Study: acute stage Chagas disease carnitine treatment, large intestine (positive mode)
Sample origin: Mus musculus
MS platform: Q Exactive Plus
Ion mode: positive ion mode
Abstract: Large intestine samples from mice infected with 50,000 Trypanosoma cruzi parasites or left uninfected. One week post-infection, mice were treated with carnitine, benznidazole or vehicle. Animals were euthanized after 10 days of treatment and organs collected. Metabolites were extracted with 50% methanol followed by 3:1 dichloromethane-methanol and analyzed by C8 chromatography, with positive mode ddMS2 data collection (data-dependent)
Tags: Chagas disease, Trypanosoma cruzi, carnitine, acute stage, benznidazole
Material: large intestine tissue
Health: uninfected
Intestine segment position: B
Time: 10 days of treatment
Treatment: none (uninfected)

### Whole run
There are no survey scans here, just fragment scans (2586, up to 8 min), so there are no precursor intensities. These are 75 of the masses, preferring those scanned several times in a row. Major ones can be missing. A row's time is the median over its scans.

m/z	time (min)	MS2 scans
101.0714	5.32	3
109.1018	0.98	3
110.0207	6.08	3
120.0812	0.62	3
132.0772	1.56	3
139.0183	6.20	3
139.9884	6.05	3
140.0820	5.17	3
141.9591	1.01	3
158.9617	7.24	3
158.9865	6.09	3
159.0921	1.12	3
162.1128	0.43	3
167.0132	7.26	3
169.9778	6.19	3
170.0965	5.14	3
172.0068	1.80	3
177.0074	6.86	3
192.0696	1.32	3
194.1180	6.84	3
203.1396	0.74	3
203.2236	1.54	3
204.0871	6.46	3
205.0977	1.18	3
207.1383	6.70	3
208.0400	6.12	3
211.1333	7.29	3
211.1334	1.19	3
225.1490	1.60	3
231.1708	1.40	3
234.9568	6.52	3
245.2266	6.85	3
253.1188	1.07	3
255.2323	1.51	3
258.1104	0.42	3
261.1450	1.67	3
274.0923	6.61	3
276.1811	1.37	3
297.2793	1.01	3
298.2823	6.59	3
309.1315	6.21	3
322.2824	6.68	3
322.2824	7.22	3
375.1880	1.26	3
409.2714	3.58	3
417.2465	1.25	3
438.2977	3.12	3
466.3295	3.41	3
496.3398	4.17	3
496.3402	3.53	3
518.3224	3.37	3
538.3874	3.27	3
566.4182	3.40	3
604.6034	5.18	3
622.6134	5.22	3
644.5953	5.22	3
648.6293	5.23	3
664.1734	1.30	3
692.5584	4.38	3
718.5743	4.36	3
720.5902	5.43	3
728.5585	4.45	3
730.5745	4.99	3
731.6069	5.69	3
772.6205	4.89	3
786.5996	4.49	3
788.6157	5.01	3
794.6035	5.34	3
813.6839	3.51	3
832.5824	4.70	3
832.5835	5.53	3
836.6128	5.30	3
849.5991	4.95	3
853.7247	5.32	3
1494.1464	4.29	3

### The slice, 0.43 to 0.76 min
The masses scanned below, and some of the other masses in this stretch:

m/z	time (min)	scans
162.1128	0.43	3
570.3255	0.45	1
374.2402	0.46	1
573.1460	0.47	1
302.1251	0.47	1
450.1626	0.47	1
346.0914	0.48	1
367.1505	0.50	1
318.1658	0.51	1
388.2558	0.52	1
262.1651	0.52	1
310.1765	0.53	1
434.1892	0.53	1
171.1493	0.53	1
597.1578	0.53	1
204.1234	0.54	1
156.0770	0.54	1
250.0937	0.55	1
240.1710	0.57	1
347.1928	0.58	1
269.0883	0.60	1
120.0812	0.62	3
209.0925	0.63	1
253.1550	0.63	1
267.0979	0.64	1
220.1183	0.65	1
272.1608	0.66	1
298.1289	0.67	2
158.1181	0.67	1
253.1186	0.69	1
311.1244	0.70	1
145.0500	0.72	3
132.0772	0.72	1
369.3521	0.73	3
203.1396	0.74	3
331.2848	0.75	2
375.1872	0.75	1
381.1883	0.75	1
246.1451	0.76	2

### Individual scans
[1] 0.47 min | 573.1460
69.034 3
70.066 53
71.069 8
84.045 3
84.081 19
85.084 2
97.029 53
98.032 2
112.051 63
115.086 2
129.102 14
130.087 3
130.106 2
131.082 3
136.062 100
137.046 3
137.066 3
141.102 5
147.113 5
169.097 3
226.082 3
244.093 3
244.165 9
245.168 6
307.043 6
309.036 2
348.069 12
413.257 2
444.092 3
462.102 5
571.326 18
Likely formula C19H25N8O11P ([M+H]+, ion C19H26N8O11P+). Likely class: Pyrimidine nucleotides. A better scan would help confirm this.
Structure candidates for C19H25N8O11P [M+H]+, most likely first: Nc1ccn(C2OC(COP(=O)(O)OC3C(CO)OC(n4cnc5c(N)ncnc54)C3O)C(O)C2O)c(=O)n1 (28%); Nc1ccn(C2OC(CO)C(O)C2OP(=O)(O)OCC2OC(n3cnc4c(N)ncnc43)C(O)C2O)c(=O)n1 (12%); CpA, Nc1ccn(C2OC(CO)C(OP(=O)(O)OCC3OC(n4cnc5c(N)ncnc54)C(O)C3O)C2O)c(=O)n1 (10%); Nc1ccn(C2OC(COP(=O)(O)OC3C(O)C(CO)OC3n3cnc4c(N)ncnc43)C(O)C2O)c(=O)n1 (5%); something else (45%)
Peak formulas, by exact mass: 70.066 C4H8N+; 84.081 C5H10N+; 97.029 C5H5O2+; 112.051 C4H6N3O+; 129.102 C6H13N2O+; 147.113 C6H15N2O2+

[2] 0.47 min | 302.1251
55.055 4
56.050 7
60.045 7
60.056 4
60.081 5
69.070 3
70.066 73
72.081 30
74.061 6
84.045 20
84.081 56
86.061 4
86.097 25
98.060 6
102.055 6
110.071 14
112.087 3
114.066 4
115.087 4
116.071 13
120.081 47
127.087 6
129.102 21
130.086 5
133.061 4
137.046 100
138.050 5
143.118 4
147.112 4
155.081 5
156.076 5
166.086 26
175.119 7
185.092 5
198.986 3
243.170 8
Candidate ion formulas, none certain: C14H16N5O3+, score 0.48. Fragments with one fitting formula: 120.081 C8H10N+, 116.071 C5H10NO2+, 110.071 C5H8N3+, 102.055 C4H8NO2+, 98.060 C5H8NO+, 86.097 C5H12N+, 84.081 C5H10N+, 84.045 C4H6NO+, 74.061 C3H8NO+, 72.081 C4H10N+, 70.066 C4H8N+, 60.081 C3H10N+, 60.045 C2H6NO+, 56.050 C3H6N+. Often a marker: 120.081 (phenylalanine immonium), 86.097 (leucine or isoleucine immonium), 84.081 (lysine or pipecolate immonium); isomers are possible.

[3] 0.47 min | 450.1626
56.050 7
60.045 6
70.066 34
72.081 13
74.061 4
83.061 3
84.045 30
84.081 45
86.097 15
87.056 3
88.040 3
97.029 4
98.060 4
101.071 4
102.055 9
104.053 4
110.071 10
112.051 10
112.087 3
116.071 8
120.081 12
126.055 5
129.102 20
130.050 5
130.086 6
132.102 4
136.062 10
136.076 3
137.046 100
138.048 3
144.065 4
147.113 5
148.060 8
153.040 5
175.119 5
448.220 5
Candidate ion formulas, none certain: C19H24N5O8+, score 0.18. Fragments with one fitting formula: 147.113 C6H15N2O2+, 130.050 C5H8NO3+, 120.081 C8H10N+, 116.071 C5H10NO2+, 112.051 C4H6N3O+, 110.071 C5H8N3+, 102.055 C4H8NO2+, 86.097 C5H12N+, 84.081 C5H10N+, 84.045 C4H6NO+, 72.081 C4H10N+, 70.066 C4H8N+, 60.045 C2H6NO+, 56.050 C3H6N+. Often a marker: 86.097 (leucine or isoleucine immonium), 84.081 (lysine or pipecolate immonium), 84.045 (glutamate or glutamine fragment); isomers are possible.

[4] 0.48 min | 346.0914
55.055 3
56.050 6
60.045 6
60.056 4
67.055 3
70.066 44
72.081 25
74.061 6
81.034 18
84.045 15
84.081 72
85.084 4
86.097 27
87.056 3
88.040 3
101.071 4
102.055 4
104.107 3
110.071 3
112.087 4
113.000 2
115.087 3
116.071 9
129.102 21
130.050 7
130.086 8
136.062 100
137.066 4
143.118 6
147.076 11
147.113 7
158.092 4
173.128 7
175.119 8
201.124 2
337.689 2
Likely formula C11H16N5O6P ([M+H]+, ion C11H17N5O6P+). A better scan would help confirm this.
Structure candidates for C11H16N5O6P [M+H]+, most likely first: COP(=O)(O)OCC1OC(n2cnc3c(N)ncnc32)CC1O (12%); COC1CC(n2cnc3c(N)ncnc32)OC1COP(=O)(O)O (12%); something else (76%)
Peak formulas, by exact mass: 56.050 C3H6N+; 60.045 C2H6NO+; 70.066 C4H8N+; 72.081 C4H10N+; 74.061 C3H8NO+; 81.034 C5H5O+; 84.045 C4H6NO+; 84.081 C5H10N+; 86.097 C5H12N+; 102.055 C4H8NO2+; 116.071 C5H10NO2+; 129.102 C6H13N2O+; 130.050 C5H8NO3+; 130.086 C6H12NO2+; 143.118 C7H15N2O+; 147.076 C5H11N2O3+; 158.092 C6H12N3O2+; 173.128 C8H17N2O2+

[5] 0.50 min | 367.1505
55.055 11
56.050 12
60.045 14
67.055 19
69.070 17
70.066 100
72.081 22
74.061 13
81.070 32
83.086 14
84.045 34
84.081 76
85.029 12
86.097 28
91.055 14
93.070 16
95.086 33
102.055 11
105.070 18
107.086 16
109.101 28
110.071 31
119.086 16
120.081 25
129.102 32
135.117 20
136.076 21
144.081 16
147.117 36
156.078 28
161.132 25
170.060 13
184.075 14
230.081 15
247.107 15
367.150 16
Best ion formula, uncertain: C17H23N2O7+. A better scan would help confirm this.
Peak formulas, by exact mass: 55.055 C4H7+; 56.050 C3H6N+; 60.045 C2H6NO+; 67.055 C5H7+; 69.070 C5H9+; 70.066 C4H8N+; 72.081 C4H10N+; 74.061 C3H8NO+; 81.070 C6H9+; 83.086 C6H11+; 84.045 C4H6NO+; 84.081 C5H10N+; 85.029 C4H5O2+; 86.097 C5H12N+; 91.055 C7H7+; 93.070 C7H9+; 95.086 C7H11+; 102.055 C4H8NO2+; 105.070 C8H9+; 107.086 C8H11+; 109.101 C8H13+; 119.086 C9H11+; 120.081 C8H10N+; 129.102 C6H13N2O+; 135.117 C10H15+; 136.076 C8H10NO+; 144.081 C10H10N+; 147.117 C11H15+; 161.132 C12H17+; 170.060 C11H8NO+; 184.075 C12H10NO+; 230.081 C13H12NO3+; 247.107 C13H15N2O3+; 367.150 C17H23N2O7+ (precursor)

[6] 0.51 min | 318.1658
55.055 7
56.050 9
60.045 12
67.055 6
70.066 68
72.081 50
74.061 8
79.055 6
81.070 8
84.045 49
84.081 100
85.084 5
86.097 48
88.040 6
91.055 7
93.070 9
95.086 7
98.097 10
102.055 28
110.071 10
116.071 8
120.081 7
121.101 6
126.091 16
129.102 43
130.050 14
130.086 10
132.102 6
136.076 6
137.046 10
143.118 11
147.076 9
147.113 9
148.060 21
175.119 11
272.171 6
Likely formula C13H23N3O6 ([M+H]+, ion C13H24N3O6+).
Peak formulas, by exact mass: 55.055 C4H7+; 56.050 C3H6N+; 60.045 C2H6NO+; 67.055 C5H7+; 70.066 C4H8N+; 72.081 C4H10N+; 74.061 C3H8NO+; 79.055 C6H7+; 81.070 C6H9+; 84.045 C4H6NO+; 84.081 C5H10N+; 86.097 C5H12N+; 88.040 C3H6NO2+; 91.055 C7H7+; 93.070 C7H9+; 95.086 C7H11+; 98.097 C6H12N+; 102.055 C4H8NO2+; 110.071 C5H8N3+; 116.071 C5H10NO2+; 120.081 C8H10N+; 121.101 C9H13+; 126.091 C7H12NO+; 129.102 C6H13N2O+; 130.050 C5H8NO3+; 130.086 C6H12NO2+; 132.102 C6H14NO2+; 136.076 C8H10NO+; 137.046 C4H9O5+; 143.118 C7H15N2O+; 147.076 C5H11N2O3+; 147.113 C6H15N2O2+; 148.060 C5H10NO4+

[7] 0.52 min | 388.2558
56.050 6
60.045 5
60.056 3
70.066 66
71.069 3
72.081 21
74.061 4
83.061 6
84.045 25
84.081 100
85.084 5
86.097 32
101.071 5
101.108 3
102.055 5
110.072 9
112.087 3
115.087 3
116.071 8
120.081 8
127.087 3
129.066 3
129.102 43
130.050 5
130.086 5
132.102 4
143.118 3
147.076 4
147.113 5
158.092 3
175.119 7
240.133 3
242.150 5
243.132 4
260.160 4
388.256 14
Likely formula C17H33N5O5 ([M+H]+, ion C17H34N5O5+). Likely class: Polypeptides.
Structure candidates for C17H33N5O5 [M+H]+, most likely first: glutaminylisoleucyllysine, CCC(C)C(NC(=O)C(N)CCC(N)=O)C(=O)NC(CCCCN)C(=O)O (16%); glutaminylleucyllysine, CC(C)CC(NC(=O)C(N)CCC(N)=O)C(=O)NC(CCCCN)C(=O)O (14%); something else (70%)
Peak formulas, by exact mass: 56.050 C3H6N+; 60.045 C2H6NO+; 70.066 C4H8N+; 72.081 C4H10N+; 83.061 C4H7N2+; 84.045 C4H6NO+; 84.081 C5H10N+; 86.097 C5H12N+; 101.071 C4H9N2O+; 102.055 C4H8NO2+; 110.072 C5H8N3+; 116.071 C5H10NO2+; 120.081 C8H10N+; 129.102 C6H13N2O+; 130.050 C5H8NO3+; 130.086 C6H12NO2+; 147.113 C6H15N2O2+; 175.119 C6H15N4O2+; 242.150 C11H20N3O3+; 388.256 C17H34N5O5+ (precursor)

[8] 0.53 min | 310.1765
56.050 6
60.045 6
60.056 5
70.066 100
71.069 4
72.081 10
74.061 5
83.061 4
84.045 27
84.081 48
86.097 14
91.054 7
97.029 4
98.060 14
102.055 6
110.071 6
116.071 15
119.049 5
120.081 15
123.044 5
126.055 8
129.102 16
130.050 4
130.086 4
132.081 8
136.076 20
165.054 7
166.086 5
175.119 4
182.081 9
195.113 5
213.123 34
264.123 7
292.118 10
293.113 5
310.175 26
[M+H]+ of C15H23N3O4; a weak lead is Pro-Pro-Pro, O=C(O)C1CCCN1C(=O)C1CCCN1C(=O)C1CCCN1 or something close to it.
Peak formulas, by exact mass: 56.050 C3H6N+; 60.045 C2H6NO+; 70.066 C4H8N+; 72.081 C4H10N+; 74.061 C3H8NO+; 83.061 C4H7N2+; 84.045 C4H6NO+; 84.081 C5H10N+; 86.097 C5H12N+; 91.054 C7H7+; 97.029 C5H5O2+; 98.060 C5H8NO+; 102.055 C4H8NO2+; 110.071 C5H8N3+; 116.071 C5H10NO2+; 119.049 C8H7O+; 120.081 C8H10N+; 123.044 C7H7O2+; 126.055 C6H8NO2+; 129.102 C6H13N2O+; 130.086 C6H12NO2+; 132.081 C9H10N+; 136.076 C8H10NO+; 165.054 C9H9O3+; 166.086 C9H12NO2+; 182.081 C9H12NO3+; 195.113 C10H15N2O2+; 213.123 C10H17N2O3+; 264.123 C14H18NO4+; 310.175 C15H24N3O4+ (precursor)

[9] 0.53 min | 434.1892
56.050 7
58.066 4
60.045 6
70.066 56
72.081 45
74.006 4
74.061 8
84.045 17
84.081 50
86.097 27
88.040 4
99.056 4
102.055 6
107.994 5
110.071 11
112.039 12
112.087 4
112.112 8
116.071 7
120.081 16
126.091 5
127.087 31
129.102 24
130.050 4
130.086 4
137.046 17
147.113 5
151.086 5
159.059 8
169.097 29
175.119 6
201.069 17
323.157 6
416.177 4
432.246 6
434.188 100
Likely formula C17H31N5O4S2 ([M+H]+, ion C17H32N5O4S2+). A better scan would help confirm this.
Peak formulas, by exact mass: 56.050 C3H6N+; 58.066 C3H8N+; 60.045 C2H6NO+; 70.066 C4H8N+; 72.081 C4H10N+; 74.006 C2H4NS+; 74.061 C3H8NO+; 84.045 C4H6NO+; 84.081 C5H10N+; 86.097 C5H12N+; 88.040 C3H6NO2+; 99.056 C4H7N2O+; 102.055 C4H8NO2+; 107.994 C2H6NS2+; 110.071 C5H8N3+; 112.039 C5H6NO2+; 112.087 C5H10N3+; 112.112 C7H14N+; 116.071 C5H10NO2+; 120.081 C8H10N+; 126.091 C7H12NO+; 127.087 C6H11N2O+; 129.102 C6H13N2O+; 130.050 C5H8NO3+; 130.086 C6H12NO2+; 147.113 C6H15N2O2+; 159.059 C6H11N2OS+; 169.097 C8H13N2O2+; 175.119 C6H15N4O2+; 201.069 C8H13N2O2S+; 323.157 C12H27N4O2S2+; 416.177 C17H30N5O3S2+; 434.188 C17H32N5O4S2+ (precursor)

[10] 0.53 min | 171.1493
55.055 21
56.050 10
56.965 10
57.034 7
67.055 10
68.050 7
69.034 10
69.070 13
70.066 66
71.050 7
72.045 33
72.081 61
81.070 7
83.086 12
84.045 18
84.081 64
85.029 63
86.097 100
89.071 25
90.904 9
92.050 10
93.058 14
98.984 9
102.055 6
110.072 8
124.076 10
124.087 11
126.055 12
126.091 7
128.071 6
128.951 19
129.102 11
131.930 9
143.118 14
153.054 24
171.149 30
Best ion formula, uncertain: C9H19N2O+.
Peak formulas, by exact mass: 55.055 C4H7+; 56.050 C3H6N+; 57.034 C3H5O+; 67.055 C5H7+; 68.050 C4H6N+; 69.034 C4H5O+; 69.070 C5H9+; 70.066 C4H8N+; 71.050 C4H7O+; 72.045 C3H6NO+; 72.081 C4H10N+; 81.070 C6H9+; 83.086 C6H11+; 84.045 C4H6NO+; 84.081 C5H10N+; 86.097 C5H12N+; 89.071 C3H9N2O+; 92.050 C6H6N+; 93.058 C6H7N+•; 126.091 C7H12NO+; 129.102 C6H13N2O+; 143.118 C7H15N2O+; 171.149 C9H19N2O+ (precursor)

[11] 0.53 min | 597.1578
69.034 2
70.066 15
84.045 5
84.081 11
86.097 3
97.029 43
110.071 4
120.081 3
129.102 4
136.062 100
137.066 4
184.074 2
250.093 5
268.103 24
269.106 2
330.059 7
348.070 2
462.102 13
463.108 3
[M+H]+ of C20H25N10O10P; a weak lead is Nc1ncnc2c1ncn2C1OC(COP(=O)(O)OC2C(CO)OC(n3cnc4c(N)ncnc43)C2O)C(O)C1O or something close to it.
Structure candidates for C20H25N10O10P [M+H]+, most likely first: Nc1ncnc2c1ncn2C1OC(COP(=O)(O)OC2C(CO)OC(n3cnc4c(N)ncnc43)C2O)C(O)C1O (32%); Nc1ncnc2c1ncn2C1OC(COP(=O)(O)OC2C(O)C(CO)OC2n2cnc3c(N)ncnc32)C(O)C1O (10%); Nc1ncnc2c1ncn2C1OC(COP(=O)(O)OCC2OC(n3cnc4c(N)ncnc43)C(O)C2O)C(O)C1O (4%); COC1OC(n2cnc3c(N)ncnc32)C(O)C1OP(=O)(O)OCC1OC(n2cnc3c(N)ncnc32)C(O)C1O (4%); something else (50%)
Peak formulas, by exact mass: 70.066 C4H8N+; 84.045 C4H6NO+; 84.081 C5H10N+; 97.029 C5H5O2+; 110.071 C5H8N3+

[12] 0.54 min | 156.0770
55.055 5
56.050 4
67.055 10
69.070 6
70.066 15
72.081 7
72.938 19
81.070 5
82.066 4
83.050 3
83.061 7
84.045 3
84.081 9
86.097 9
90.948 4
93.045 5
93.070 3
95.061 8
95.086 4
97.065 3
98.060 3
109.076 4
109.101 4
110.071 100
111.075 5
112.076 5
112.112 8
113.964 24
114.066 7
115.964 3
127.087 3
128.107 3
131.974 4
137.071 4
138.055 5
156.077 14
Likely histidine, NC(Cc1c[nH]cn1)C(=O)O (C6H9N3O2, [M+H]+).
Structure candidates for C6H9N3O2 [M+H]+, most likely first: histidine, NC(Cc1c[nH]cn1)C(=O)O (84%); something else (16%)
Peak formulas, by exact mass: 55.055 C4H7+; 67.055 C5H7+; 69.070 C5H9+; 70.066 C4H8N+; 72.081 C4H10N+; 82.066 C5H8N+; 83.061 C4H7N2+ (*Cc1c[nH]cn1); 84.081 C5H10N+; 93.045 C5H5N2+; 95.061 C5H7N2+; 110.071 C5H8N3+ histidine immonium; 114.066 C4H8N3O+; 156.077 C6H10N3O2+ (precursor)

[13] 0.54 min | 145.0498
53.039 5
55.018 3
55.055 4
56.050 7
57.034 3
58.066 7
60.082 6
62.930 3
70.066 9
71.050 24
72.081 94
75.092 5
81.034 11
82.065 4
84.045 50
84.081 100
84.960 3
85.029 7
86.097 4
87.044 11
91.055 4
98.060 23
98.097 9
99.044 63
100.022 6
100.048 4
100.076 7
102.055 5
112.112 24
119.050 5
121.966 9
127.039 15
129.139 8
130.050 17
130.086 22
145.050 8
Precursor loses H2O to 127.039, CH2O2 to 99.044, CH2O2 + H2O to 81.034, C2H2O3 to 71.050. Fragments with one fitting formula: 99.044 C5H7O2+, 87.044 C4H7O2+, 85.029 C4H5O2+, 84.045 C4H6NO+, 81.034 C5H5O+, 71.050 C4H7O+, 53.039 C4H5+. Often a marker: 84.045 (glutamate or glutamine fragment); isomers are possible.

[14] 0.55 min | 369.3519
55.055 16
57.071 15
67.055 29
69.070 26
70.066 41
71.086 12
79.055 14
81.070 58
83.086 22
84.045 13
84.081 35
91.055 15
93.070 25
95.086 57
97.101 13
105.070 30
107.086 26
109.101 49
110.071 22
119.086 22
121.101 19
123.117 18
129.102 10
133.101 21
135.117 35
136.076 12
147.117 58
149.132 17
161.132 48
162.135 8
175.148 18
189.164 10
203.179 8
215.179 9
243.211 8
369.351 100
Fragments with one fitting formula: 161.132 C12H17+, 149.132 C11H17+, 147.117 C11H15+, 135.117 C10H15+, 133.101 C10H13+, 123.117 C9H15+, 121.101 C9H13+, 119.086 C9H11+, 110.071 C5H8N3+, 109.101 C8H13+, 107.086 C8H11+, 105.070 C8H9+, 97.101 C7H13+, 95.086 C7H11+, 93.070 C7H9+, 91.055 C7H7+, 84.081 C5H10N+, 84.045 C4H6NO+, 83.086 C6H11+, 81.070 C6H9+, 79.055 C6H7+, 71.086 C5H11+, 70.066 C4H8N+, 69.070 C5H9+, 67.055 C5H7+, 57.071 C4H9+, 55.055 C4H7+. Often a marker: 110.071 (histidine immonium), 91.055 (benzyl or tropylium), 84.081 (lysine or pipecolate immonium); isomers are possible.

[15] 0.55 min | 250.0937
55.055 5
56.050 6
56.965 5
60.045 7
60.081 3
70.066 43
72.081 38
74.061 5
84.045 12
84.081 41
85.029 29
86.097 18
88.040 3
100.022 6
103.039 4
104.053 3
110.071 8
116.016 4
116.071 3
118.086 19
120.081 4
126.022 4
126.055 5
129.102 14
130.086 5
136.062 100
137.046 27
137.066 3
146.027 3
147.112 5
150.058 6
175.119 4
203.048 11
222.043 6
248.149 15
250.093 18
Best ion formula, uncertain: C10H12N5O3+.
Peak formulas, by exact mass: 55.055 C4H7+; 56.050 C3H6N+; 60.045 C2H6NO+; 70.066 C4H8N+; 74.061 C3H8NO+; 84.045 C4H6NO+; 85.029 C4H5O2+; 110.071 C5H8N3+; 126.055 C6H8NO2+; 136.062 C5H6N5+; 137.046 C5H5N4O+; 250.093 C10H12N5O3+ (precursor)

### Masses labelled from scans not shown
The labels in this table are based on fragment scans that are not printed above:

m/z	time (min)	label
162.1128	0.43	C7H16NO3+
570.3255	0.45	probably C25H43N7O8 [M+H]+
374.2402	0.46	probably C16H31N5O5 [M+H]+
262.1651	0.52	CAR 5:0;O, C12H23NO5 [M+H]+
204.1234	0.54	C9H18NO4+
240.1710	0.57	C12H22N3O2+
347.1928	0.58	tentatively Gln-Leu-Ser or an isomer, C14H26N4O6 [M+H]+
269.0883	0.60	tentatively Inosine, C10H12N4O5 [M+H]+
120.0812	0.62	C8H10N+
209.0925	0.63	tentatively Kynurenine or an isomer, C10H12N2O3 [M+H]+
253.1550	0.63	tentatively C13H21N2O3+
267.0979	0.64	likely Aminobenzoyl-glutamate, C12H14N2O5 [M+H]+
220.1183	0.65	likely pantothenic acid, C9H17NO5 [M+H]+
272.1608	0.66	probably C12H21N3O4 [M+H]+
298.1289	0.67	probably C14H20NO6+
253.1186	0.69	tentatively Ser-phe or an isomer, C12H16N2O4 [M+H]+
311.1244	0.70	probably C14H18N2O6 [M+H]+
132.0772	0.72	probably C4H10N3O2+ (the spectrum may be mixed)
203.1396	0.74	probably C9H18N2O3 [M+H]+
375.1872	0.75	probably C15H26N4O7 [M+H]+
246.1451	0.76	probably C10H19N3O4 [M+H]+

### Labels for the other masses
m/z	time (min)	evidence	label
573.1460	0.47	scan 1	probably C19H25N8O11P [M+H]+
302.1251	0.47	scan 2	no label
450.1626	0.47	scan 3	no label
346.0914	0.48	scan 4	probably C11H16N5O6P [M+H]+
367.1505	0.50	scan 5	tentatively C17H23N2O7+
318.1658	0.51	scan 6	probably C13H23N3O6 [M+H]+
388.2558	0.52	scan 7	probably C17H33N5O5 [M+H]+
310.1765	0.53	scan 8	tentatively Pro-Pro-Pro or an isomer, C15H23N3O4 [M+H]+
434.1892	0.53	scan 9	probably C17H31N5O4S2 [M+H]+
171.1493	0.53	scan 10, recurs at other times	tentatively C9H19N2O+ (perhaps background, or a peak's tail)
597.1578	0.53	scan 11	tentatively Nc1ncnc2c1ncn2C1OC(COP(=O)(O)OC2C(CO)OC(n3cnc4c(N)ncnc43)C2O)C(O)C1O or an isomer, C20H25N10O10P [M+H]+
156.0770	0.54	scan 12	likely histidine, C6H9N3O2 [M+H]+
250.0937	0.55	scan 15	tentatively C10H12N5O3+
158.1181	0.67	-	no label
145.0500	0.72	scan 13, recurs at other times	no label (perhaps background, or a peak's tail)
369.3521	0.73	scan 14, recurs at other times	no label (perhaps background, or a peak's tail)
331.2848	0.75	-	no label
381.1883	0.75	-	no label